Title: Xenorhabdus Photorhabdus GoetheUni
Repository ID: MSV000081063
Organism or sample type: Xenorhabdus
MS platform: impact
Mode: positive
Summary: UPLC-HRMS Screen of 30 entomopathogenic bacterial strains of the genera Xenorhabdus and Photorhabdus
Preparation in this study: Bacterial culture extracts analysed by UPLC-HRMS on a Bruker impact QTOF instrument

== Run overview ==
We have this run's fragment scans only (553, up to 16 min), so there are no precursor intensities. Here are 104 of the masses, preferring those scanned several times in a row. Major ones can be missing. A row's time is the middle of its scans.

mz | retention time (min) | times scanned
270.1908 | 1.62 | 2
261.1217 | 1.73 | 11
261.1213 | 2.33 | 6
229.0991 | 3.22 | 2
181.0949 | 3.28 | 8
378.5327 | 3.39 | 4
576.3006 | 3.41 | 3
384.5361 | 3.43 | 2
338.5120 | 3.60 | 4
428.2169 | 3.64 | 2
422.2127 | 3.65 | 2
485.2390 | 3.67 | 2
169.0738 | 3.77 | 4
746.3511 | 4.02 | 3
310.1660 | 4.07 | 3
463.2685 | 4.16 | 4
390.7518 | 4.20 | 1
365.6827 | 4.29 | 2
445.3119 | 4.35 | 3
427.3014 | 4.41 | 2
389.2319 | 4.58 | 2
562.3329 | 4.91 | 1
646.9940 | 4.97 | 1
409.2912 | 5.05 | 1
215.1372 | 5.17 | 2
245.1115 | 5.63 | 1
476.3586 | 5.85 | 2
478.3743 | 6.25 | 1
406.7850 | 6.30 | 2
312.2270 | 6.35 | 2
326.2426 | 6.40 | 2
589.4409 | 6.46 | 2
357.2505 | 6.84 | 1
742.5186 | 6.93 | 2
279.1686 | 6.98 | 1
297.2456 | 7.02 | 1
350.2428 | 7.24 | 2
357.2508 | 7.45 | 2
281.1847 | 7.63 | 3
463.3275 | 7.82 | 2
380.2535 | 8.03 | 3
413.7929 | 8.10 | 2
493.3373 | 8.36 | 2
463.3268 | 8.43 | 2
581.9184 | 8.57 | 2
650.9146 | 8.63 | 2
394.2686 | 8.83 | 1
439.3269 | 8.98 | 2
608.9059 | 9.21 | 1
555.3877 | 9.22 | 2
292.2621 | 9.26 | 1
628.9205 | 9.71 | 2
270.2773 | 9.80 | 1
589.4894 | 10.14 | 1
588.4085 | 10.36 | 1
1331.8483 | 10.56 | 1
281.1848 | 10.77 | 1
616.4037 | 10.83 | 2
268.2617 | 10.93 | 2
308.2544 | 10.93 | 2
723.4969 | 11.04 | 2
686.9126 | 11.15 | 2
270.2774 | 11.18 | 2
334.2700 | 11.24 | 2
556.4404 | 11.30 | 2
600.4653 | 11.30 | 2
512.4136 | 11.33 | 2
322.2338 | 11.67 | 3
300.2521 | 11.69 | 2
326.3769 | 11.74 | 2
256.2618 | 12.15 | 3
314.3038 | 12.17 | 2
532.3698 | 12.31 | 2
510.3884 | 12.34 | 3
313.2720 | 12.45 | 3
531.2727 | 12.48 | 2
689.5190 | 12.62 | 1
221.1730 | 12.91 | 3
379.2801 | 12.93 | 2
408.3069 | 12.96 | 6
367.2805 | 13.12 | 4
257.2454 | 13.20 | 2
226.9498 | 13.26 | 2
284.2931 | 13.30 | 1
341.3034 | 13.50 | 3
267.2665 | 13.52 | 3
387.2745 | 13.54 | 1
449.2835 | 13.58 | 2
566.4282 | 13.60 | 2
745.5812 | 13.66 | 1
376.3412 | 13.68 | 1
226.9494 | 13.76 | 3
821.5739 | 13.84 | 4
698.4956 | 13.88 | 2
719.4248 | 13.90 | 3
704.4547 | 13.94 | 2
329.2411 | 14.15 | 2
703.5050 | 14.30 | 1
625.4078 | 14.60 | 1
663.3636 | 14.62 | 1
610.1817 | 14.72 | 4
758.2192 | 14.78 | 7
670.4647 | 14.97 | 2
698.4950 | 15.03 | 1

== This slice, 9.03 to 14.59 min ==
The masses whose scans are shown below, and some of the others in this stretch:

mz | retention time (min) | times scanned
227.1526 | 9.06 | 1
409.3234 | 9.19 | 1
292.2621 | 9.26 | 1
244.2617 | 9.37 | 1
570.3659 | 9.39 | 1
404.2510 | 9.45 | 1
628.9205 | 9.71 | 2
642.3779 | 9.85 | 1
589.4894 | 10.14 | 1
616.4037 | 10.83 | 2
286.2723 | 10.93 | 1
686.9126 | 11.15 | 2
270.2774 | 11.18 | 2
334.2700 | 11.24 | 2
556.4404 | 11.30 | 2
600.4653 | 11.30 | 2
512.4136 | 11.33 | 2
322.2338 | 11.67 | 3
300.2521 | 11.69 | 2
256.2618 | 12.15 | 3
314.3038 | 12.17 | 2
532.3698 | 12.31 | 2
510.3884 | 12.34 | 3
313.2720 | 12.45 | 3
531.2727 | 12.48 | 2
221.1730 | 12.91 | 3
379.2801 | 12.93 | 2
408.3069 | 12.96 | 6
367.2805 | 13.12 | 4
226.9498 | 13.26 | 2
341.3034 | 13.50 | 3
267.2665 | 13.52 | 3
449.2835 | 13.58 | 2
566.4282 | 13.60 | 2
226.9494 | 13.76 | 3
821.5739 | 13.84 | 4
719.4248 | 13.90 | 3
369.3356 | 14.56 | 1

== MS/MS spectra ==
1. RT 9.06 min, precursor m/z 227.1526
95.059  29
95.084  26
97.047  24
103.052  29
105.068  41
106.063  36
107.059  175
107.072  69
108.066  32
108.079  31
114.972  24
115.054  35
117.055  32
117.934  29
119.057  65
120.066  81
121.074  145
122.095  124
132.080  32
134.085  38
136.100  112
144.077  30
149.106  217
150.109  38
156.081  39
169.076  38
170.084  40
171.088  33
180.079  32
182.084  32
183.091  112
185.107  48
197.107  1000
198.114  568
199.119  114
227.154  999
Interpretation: Likely formula C15H18N2 ([M+H]+, ion C15H19N2+). (p = 0.99).
Peak assignments: 105.068 C8H9+; 107.059 C6H7N2+; 121.074 C7H9N2+; 122.095 C8H12N+; 149.106 C9H13N2+ loss of C6H6; 183.091 C12H11N2+ loss of C3H8; 185.107 C12H13N2+ loss of C3H6; 197.107 C13H13N2+ loss of C2H6; 227.154 precursor

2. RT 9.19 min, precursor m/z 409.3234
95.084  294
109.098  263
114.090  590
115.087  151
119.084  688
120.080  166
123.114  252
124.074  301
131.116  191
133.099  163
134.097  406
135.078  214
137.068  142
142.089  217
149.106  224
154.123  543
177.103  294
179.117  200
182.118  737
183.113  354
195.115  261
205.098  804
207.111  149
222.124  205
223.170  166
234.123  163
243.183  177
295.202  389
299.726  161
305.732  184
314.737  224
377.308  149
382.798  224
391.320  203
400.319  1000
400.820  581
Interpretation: By mass alone: 154.123 C9H16NO+, 120.080 C8H10N+, 115.087 C5H11N2O+. Often a marker: 120.080 (phenylalanine immonium); isomers are possible. Formula: undetermined. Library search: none.

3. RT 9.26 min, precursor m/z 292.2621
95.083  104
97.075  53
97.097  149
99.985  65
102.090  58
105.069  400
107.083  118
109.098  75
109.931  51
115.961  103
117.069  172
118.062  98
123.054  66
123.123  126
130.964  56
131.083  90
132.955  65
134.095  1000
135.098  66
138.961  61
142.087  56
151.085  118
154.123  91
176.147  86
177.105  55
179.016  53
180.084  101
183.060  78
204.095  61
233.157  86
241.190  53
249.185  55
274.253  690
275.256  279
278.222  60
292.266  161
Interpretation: Likely formula C19H33NO ([M+H]+, ion C19H34NO+). (p = 0.71).
Peak assignments: 95.083 C7H11+; 102.090 C5H12NO+; 105.069 C8H9+; 107.083 C8H11+; 117.069 C9H9+; 118.062 C8H8N+; 131.083 C10H11+; 134.095 C9H12N+; 154.123 C9H16NO+; 274.253 C19H32N+ loss of H2O

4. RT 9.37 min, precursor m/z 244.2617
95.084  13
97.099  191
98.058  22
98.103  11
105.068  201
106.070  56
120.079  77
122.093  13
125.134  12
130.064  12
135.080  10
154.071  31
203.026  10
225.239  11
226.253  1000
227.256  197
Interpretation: Likely formula C15H33NO ([M+H]+, ion C15H34NO+). (p = 0.74).
Peak assignments: 97.099 C7H13+; 226.253 C15H32N+ loss of H2O

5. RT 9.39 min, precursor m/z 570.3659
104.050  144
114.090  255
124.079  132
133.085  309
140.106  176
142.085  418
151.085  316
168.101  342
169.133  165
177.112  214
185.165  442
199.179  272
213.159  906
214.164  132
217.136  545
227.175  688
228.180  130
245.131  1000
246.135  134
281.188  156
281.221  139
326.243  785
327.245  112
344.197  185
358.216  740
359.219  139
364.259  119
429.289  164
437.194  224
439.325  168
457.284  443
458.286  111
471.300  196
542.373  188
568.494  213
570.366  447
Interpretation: Likely formula C28H51N5O5S ([M+H]+, ion C28H52N5O5S+). (p = 0.96).
Peak assignments: 104.050 C4H10NS+; 114.090 C6H12NO+; 140.106 C8H14NO+; 142.085 C7H12NO2+; 151.085 C8H11N2O+; 168.101 C9H14NO2+; 169.133 C9H17N2O+; 185.165 C10H21N2O+; 199.179 C11H23N2O+; 213.159 C11H21N2O2+; 217.136 C10H21N2OS+; 344.197 C16H30N3O3S+; 358.216 C17H32N3O3S+; 471.300 C23H43N4O4S+ loss of C5H9NO; 542.373 C27H52N5O4S+ loss of CO; 570.366 precursor

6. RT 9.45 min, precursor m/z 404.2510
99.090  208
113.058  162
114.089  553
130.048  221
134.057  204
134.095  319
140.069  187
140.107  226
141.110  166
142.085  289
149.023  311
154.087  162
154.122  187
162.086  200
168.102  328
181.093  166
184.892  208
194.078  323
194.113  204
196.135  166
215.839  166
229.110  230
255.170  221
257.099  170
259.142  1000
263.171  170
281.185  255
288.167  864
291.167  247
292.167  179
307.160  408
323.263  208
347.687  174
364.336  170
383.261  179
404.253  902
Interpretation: By mass alone: 99.090 C5H11N2+. Candidate ion formulas, none certain: C22H34N3O4+ 0.13. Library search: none.

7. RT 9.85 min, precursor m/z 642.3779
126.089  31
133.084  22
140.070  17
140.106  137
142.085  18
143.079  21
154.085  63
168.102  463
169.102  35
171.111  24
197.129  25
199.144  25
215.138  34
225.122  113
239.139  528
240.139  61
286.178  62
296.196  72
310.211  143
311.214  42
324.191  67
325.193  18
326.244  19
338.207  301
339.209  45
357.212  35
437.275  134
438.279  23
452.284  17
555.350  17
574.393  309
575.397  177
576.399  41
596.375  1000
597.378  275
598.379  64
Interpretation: Candidate ion formulas, none certain: C33H57NO9P+ 0.08. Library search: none.

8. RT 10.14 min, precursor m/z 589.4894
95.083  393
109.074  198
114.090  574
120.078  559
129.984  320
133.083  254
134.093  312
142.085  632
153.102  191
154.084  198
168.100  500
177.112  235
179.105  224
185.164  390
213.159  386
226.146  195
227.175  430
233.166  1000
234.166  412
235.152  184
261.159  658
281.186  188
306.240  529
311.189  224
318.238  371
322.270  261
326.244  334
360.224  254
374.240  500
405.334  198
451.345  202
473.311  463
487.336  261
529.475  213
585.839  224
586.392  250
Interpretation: By mass alone: 153.102 C8H13N2O+. Formula: undetermined. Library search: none.

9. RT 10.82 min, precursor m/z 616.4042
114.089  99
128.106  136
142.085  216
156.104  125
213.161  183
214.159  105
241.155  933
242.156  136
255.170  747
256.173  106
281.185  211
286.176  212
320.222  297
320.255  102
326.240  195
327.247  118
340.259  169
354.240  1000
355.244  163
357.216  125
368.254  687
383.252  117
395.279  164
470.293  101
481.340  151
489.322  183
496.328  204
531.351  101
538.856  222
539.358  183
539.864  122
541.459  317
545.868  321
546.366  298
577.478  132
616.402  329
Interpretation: Candidate ion formulas, none certain: C32H58NO10+ 0.13. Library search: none.

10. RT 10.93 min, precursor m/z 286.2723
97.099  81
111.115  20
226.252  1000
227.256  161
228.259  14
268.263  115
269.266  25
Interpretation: Likely formula C17H35NO2 ([M+H]+, ion C17H36NO2+). (p = 0.99).
Peak assignments: 97.099 C7H13+; 226.252 C15H32N+ loss of C2H4O2; 268.263 C17H34NO+ loss of H2O

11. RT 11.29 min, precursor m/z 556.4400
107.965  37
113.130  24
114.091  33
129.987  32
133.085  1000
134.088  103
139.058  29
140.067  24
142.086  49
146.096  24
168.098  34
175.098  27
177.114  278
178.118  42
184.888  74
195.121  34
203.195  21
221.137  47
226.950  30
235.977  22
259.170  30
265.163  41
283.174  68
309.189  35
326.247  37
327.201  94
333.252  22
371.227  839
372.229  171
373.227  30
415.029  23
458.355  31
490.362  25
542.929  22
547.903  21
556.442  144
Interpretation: The ion is C28H62NO9+. (p = 0.98).
Peak assignments: 133.085 C6H13O3+; 221.137 C10H21O5+; 265.163 C12H25O6+; 283.174 C12H27O7+; 327.201 C14H31O8+; 371.227 C16H35O9+; 556.442 precursor

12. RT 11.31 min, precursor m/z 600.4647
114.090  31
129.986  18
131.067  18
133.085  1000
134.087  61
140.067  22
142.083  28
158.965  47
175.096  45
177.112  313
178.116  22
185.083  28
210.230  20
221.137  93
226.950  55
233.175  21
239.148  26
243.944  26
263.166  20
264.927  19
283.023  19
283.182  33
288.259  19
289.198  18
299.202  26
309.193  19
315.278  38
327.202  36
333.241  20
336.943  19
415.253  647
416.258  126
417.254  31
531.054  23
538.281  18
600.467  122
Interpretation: [M+NH4]+ of C30H62O10; probably Polidocanol, CCCCCCCCCCCCOCCOCCOCCOCCOCCOCCOCCOCCOCCO or a near isomer. (p = 0.73).
Peak assignments: 133.085 C6H13O3+; 175.096 C8H15O4+; 177.112 C8H17O4+; 221.137 C10H21O5+; 415.253 C18H39O10+; 600.467 precursor

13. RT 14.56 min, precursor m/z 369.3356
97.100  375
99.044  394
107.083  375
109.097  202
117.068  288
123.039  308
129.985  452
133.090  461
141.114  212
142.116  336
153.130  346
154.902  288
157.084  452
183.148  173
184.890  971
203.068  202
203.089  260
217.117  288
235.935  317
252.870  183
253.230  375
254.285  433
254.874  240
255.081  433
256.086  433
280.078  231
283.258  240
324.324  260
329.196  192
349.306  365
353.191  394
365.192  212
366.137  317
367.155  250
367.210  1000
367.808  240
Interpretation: Tentative composition C23H45O3+. Another ion of the same compound would help confirm this.

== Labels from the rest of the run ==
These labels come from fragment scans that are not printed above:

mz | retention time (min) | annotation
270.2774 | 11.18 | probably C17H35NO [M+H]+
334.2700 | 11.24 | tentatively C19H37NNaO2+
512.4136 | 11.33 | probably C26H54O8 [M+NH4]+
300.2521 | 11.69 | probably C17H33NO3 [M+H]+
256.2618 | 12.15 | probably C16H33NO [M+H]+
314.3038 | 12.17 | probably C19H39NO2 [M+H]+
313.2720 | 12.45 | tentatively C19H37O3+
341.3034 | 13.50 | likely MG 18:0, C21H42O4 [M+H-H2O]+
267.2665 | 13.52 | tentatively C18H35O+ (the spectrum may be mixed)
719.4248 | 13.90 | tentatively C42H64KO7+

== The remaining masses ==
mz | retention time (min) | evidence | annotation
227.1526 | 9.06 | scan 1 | probably C15H18N2 [M+H]+
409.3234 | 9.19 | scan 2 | unknown
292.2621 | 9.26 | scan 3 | probably C19H33NO [M+H]+
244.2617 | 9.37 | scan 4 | probably C15H33NO [M+H]+
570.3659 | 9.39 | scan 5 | probably C28H51N5O5S [M+H]+
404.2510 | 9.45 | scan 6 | unknown
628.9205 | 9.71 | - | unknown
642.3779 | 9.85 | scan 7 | unknown
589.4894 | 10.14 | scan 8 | unknown
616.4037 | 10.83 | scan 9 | unknown
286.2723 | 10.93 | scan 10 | probably C17H35NO2 [M+H]+
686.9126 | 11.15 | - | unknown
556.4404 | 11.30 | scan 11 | C28H62NO9+
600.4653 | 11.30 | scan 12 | likely Polidocanol or an isomer, C30H62O10 [M+NH4]+, usually a lab contaminant
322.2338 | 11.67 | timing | probably [M+Na]+ of the molecule that gives 300.2521 (C17H33NO3)
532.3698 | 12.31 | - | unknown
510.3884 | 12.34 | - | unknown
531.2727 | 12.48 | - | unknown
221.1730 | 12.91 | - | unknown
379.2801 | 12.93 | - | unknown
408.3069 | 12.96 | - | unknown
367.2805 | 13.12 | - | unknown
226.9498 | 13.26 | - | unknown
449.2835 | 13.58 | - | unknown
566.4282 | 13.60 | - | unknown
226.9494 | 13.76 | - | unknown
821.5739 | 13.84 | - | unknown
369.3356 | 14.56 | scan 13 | tentatively C23H45O3+

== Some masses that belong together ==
- At 11.69 min, 2 masses probably come from one molecule, C17H33NO3: 300.2521 [M+H]+ and 322.2338 [M+Na]+.